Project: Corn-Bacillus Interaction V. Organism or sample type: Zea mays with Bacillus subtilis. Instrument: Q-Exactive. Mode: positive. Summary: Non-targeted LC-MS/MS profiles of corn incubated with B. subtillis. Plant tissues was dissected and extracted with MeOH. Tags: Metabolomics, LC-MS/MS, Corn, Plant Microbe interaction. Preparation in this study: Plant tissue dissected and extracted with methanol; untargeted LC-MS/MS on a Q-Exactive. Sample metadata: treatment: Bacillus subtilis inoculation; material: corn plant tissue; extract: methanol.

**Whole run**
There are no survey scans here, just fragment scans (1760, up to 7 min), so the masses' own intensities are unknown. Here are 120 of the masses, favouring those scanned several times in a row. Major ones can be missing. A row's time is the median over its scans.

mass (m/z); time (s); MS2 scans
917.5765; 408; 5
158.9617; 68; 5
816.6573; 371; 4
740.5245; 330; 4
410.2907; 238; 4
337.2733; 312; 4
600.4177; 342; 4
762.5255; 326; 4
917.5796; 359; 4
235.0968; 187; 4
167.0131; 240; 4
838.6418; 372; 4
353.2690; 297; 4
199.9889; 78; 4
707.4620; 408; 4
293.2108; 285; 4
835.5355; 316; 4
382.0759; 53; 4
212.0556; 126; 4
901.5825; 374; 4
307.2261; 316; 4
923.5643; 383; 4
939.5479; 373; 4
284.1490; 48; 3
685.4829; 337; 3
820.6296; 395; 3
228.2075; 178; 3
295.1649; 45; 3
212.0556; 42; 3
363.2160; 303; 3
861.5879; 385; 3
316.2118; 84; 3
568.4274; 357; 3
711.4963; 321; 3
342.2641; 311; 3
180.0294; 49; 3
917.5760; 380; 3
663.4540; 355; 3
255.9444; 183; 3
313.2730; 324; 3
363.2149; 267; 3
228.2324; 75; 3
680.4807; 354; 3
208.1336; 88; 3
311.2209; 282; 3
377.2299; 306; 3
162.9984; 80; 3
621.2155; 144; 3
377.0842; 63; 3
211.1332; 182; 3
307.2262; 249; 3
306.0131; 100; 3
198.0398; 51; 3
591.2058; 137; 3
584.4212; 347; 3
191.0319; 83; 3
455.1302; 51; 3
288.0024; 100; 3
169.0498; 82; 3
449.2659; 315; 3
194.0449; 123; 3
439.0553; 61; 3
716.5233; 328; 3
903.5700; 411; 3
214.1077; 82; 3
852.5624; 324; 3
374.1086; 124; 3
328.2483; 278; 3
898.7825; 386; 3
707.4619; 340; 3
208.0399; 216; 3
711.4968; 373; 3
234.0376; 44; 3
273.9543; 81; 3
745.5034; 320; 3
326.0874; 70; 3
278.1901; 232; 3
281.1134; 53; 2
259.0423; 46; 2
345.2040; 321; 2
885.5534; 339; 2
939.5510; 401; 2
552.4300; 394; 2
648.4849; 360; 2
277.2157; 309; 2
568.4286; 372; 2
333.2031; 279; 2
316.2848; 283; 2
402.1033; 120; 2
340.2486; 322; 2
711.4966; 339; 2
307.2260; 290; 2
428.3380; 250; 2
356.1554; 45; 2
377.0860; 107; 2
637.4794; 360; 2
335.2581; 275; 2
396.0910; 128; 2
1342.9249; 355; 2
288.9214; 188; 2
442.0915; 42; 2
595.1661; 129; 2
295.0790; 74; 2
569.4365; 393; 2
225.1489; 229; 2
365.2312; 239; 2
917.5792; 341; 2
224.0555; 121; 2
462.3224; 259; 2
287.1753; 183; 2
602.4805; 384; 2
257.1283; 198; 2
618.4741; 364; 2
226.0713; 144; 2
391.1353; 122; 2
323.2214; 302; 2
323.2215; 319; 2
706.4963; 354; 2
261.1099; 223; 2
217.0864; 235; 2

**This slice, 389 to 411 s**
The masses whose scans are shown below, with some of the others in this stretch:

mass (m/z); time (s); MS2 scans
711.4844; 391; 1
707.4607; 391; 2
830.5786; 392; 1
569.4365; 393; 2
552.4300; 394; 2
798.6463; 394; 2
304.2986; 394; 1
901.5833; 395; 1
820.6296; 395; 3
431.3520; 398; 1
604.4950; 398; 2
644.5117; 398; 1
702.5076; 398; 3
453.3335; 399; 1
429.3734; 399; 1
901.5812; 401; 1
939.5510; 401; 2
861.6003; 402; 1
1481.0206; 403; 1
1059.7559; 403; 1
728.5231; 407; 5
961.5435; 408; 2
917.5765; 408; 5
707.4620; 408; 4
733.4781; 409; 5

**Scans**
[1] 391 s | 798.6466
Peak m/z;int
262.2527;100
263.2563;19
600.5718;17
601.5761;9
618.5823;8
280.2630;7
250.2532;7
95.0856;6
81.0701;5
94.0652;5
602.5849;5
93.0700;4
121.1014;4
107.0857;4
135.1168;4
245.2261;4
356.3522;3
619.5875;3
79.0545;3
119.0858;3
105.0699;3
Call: Tentatively the lipid HexCer 40:2;O3 (C46H87NO9, [M+H]+). Estimated probability 0.51.
Peaks:
- 618.5823: C40H76NO3+ (C6H12O6 lost)
- 602.5849: C40H76NO2+ (C6H12O7 lost)
- 601.5761: C37H77O5+ (C9H11NO4 lost)
- 600.5718: C40H74NO2+ (C6H14O7 lost)
- 280.2630: C18H34NO+
- 262.2527: C18H32N+
- 250.2532: C17H32N+
- 95.0856: C7H11+
- 94.0652: C6H8N+
- 93.0700: C7H9+
- 81.0701: C6H9+

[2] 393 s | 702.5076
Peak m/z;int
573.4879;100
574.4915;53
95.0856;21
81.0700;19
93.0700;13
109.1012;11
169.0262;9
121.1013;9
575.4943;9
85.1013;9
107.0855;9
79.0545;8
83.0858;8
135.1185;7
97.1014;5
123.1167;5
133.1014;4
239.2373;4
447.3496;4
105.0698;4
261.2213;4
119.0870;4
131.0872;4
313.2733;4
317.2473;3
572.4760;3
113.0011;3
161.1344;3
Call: Best ion formula, uncertain: C38H73NO8P+. Estimated probability 0.68.
Possible structures for C38H69O8P [M+NH4]+ (probability):
- CCC=CCC=CCC=CCCCCCCCC(=O)OC(COC(=O)CCCCCCCCCCCCCCC)COP(=O)(O)OC (0.13)
- none of these (0.87)
Peaks:
- 573.4879: C37H65O4+
- 447.3496: C28H47O4+
- 239.2373: C16H31O+
- 169.0262: C4H10O5P+
- 133.1014: C10H13+
- 123.1167: C9H15+
- 121.1013: C9H13+
- 109.1012: C8H13+
- 107.0855: C8H11+
- 97.1014: C7H13+
- 95.0856: C7H11+
- 93.0700: C7H9+
- 85.1013: C6H13+
- 83.0858: C6H11+
- 81.0700: C6H9+
- 79.0545: C6H7+

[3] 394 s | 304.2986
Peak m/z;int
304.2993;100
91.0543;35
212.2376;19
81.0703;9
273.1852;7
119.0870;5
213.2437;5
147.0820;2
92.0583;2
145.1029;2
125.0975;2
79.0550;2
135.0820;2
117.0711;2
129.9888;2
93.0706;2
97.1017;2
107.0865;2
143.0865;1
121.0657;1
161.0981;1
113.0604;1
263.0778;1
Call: Tentatively Benzododecinium, CCCCCCCCCCCC[N+](C)(C)Cc1ccccc1 or a related isomer (C21H38N, [M]+). Estimated probability 0.68. Class: Benzene and substituted derivatives.
Possible structures for C21H38N [M]+ (probability):
- Benzododecinium, CCCCCCCCCCCC[N+](C)(C)Cc1ccccc1 (0.13)
- none of these (0.87)
Peaks:
- 304.2993: C21H38N+ precursor
- 212.2376: C14H30N+ (C7H8 lost)
- 107.0865: C8H11+ (C13H27N lost)
- 97.1017: C7H13+
- 93.0706: C7H9+
- 91.0543: C7H7+
- 81.0703: C6H9+
- 79.0550: C6H7+

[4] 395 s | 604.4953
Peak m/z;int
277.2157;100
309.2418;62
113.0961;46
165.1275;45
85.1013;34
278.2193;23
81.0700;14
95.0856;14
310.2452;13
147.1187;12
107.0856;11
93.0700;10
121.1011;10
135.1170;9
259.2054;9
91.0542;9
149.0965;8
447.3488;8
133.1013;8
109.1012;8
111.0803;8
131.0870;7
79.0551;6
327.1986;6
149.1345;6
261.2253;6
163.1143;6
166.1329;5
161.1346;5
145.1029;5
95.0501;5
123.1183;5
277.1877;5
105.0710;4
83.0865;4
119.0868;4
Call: C37H66NO5+; most likely C37H62O5 as [M+NH4]+. No structure assigned. Estimated probability 0.78.
Peaks:
- 447.3488: C28H47O4+ (C9H19NO lost)
- 309.2418: C19H33O3+
- 277.2157: C18H29O2+
- 259.2054: C18H27O+
- 165.1275: C11H17O+
- 149.0965: C10H13O+
- 135.1170: C10H15+
- 133.1013: C10H13+
- 121.1011: C9H13+
- 113.0961: C7H13O+
- 111.0803: C7H11O+
- 109.1012: C8H13+
- 107.0856: C8H11+
- 95.0856: C7H11+
- 95.0501: C6H7O+
- 93.0700: C7H9+
- 91.0542: C7H7+
- 85.1013: C6H13+
- 83.0865: C6H11+
- 81.0700: C6H9+
- 79.0551: C6H7+

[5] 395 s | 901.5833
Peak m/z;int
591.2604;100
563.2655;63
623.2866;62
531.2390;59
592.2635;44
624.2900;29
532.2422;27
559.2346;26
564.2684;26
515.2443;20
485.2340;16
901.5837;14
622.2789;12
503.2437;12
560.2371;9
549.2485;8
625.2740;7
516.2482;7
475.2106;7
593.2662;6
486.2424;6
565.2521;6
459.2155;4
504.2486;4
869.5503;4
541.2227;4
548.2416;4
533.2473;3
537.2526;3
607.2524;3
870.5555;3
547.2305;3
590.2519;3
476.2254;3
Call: C56H77N4O6+; most likely C56H76N4O6 as [M+H]+. No structure assigned. Estimated probability 0.74.
Possible structures for C56H76N4O6 [M+H]+ (probability):
- C=CC1=C(C)C2=NC1=CC1=NC(=CC3=C(C)C4=C(O)C(OC)(C(=O)OC)C(=C5NC(=C2)C(C)C5CCC(=O)OCC=C(C)CCCC(C)CCCC(C)CCCC(C)C)C4=N3)C(CC)=C1C (0.19)
- none of these (0.81)
Peaks:
- 901.5837: C56H77N4O6+ precursor
- 623.2866: C36H39N4O6+
- 622.2789: C36H38N4O6+•
- 591.2604: C35H35N4O5+
- 563.2655: C34H35N4O4+
- 559.2346: C34H31N4O4+
- 549.2485: C33H33N4O4+
- 548.2416: C35H34NO5+
- 531.2390: C33H31N4O3+
- 486.2424: C34H32NO2+

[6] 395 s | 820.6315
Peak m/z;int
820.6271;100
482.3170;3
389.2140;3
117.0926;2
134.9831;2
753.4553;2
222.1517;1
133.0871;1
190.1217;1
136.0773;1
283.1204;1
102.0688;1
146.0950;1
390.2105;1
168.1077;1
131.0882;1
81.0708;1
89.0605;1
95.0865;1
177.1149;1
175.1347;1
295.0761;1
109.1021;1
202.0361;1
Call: Elutes with scan 1, and together they fit one molecule, C46H87NO9, as [M+H]+ there and [M+Na]+ here. That would make the ion C46H87NNaO9+.

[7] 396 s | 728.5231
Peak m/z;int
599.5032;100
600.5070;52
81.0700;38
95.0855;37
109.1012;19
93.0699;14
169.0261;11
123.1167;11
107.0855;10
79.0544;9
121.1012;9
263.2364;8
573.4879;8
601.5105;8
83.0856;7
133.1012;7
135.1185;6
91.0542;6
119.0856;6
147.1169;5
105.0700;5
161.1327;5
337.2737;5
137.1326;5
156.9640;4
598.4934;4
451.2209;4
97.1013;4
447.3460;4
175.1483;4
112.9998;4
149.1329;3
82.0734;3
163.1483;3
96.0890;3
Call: Likely CCCCCC=CCC=CCCCCCCCC(=O)OCC(COP(=O)(O)OC)OC(=O)CCCCCCCC=CCC=CCCCCC or a close isomer (C40H71O8P, [M+NH4]+). Estimated probability 0.72.
Peaks:
- 599.5032: C39H67O4+
- 573.4879: C37H65O4+ (C3H10NO4P lost)
- 337.2737: C21H37O3+
- 263.2364: C18H31O+
- 169.0261: C4H10O5P+
- 161.1327: C12H17+
- 147.1169: C11H15+
- 137.1326: C10H17+
- 133.1012: C10H13+
- 123.1167: C9H15+
- 121.1012: C9H13+
- 119.0856: C9H11+
- 109.1012: C8H13+
- 107.0855: C8H11+
- 105.0700: C8H9+
- 95.0855: C7H11+
- 93.0699: C7H9+
- 91.0542: C7H7+
- 83.0856: C6H11+
- 81.0700: C6H9+
- 79.0544: C6H7+

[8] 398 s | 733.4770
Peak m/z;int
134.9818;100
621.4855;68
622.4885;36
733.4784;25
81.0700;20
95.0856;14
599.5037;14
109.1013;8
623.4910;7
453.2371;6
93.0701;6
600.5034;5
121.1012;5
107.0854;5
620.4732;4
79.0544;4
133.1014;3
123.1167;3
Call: Tentatively CCCCCC=CCC=CCCCCCCCC(=O)OCC(COP(=O)(O)OC)OC(=O)CCCCCCCC=CCC=CCCCCC or a related isomer (C40H71O8P, [M+Na]+). Estimated probability 0.61.
Peaks:
- 733.4784: C40H71NaO8P+ precursor
- 453.2371: C22H39NaO6P+
- 134.9818: CH5NaO4P+
- 121.1012: C9H13+
- 109.1013: C8H13+
- 107.0854: C8H11+
- 95.0856: C7H11+
- 93.0701: C7H9+
- 81.0700: C6H9+

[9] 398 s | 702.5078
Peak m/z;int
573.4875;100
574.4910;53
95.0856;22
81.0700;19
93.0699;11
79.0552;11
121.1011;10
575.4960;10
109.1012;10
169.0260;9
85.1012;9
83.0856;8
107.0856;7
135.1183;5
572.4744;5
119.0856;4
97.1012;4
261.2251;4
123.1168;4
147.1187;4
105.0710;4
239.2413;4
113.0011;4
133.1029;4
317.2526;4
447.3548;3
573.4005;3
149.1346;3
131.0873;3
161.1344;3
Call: Best ion formula, uncertain: C38H73NO8P+. Estimated probability 0.68.
Possible structures for C38H69O8P [M+NH4]+ (probability):
- CCC=CCC=CCC=CCCCCCCCC(=O)OC(COC(=O)CCCCCCCCCCCCCCC)COP(=O)(O)OC (0.13)
- none of these (0.87)
Peaks:
- 573.4875: C37H65O4+
- 169.0260: C4H10O5P+
- 121.1011: C9H13+
- 119.0856: C9H11+
- 109.1012: C8H13+
- 107.0856: C8H11+
- 97.1012: C7H13+
- 95.0856: C7H11+
- 93.0699: C7H9+
- 85.1012: C6H13+
- 83.0856: C6H11+
- 81.0700: C6H9+
- 79.0552: C6H7+

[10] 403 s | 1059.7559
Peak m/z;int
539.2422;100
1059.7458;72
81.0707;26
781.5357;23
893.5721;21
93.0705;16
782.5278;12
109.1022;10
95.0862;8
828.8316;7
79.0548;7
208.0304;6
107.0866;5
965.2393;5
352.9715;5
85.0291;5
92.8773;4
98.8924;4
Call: By mass alone: 95.0862 C7H11+, 93.0705 C7H9+, 81.0707 C6H9+, 79.0548 C6H7+. Formula: undetermined. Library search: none.

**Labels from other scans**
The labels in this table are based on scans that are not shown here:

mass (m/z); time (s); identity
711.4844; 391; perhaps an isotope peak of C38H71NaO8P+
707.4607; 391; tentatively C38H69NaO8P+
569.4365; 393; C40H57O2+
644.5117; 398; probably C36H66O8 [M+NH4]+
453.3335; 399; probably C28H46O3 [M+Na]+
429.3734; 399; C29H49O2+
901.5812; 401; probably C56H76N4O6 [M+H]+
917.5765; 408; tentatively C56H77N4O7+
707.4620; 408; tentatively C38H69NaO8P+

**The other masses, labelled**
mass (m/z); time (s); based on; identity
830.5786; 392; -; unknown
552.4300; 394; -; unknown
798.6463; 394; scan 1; tentatively HexCer 40:2;O3, C46H87NO9 [M+H]+
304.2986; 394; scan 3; tentatively Benzododecinium or an isomer, C21H38N [M]+, usually a lab contaminant
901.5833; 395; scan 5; probably C56H76N4O6 [M+H]+
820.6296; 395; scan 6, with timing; probably [M+Na]+ of the molecule that gives 798.6463 (tentatively HexCer 40:2;O3)
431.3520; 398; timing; probably [M+H]+ of the molecule that gives 453.3335 (C28H46O3)
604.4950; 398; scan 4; probably C37H62O5 [M+NH4]+
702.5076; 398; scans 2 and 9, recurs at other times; tentatively C38H73NO8P+ (perhaps background, or a peak's tail)
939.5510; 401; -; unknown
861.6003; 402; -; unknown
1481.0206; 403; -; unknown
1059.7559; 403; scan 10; unknown
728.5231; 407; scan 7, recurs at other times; likely CCCCCC=CCC=CCCCCCCCC(=O)OCC(COP(=O)(O)OC)OC(=O)CCCCCCCC=CCC=CCCCCC or an isomer, C40H71O8P [M+NH4]+ (perhaps background, or a peak's tail)
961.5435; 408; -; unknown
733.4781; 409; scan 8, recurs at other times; tentatively CCCCCC=CCC=CCCCCCCCC(=O)OCC(COP(=O)(O)OC)OC(=O)CCCCCCCC=CCC=CCCCCC or an isomer, C40H71O8P [M+Na]+ (perhaps background, or a peak's tail)

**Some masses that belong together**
- At 394 s, 2 masses probably come from one molecule, tentatively HexCer 40:2;O3 (C46H87NO9): 798.6463 [M+H]+ and 820.6296 [M+Na]+.
- At 399 s, 2 masses probably come from one molecule, C28H46O3: 453.3335 [M+Na]+ and 431.3520 [M+H]+.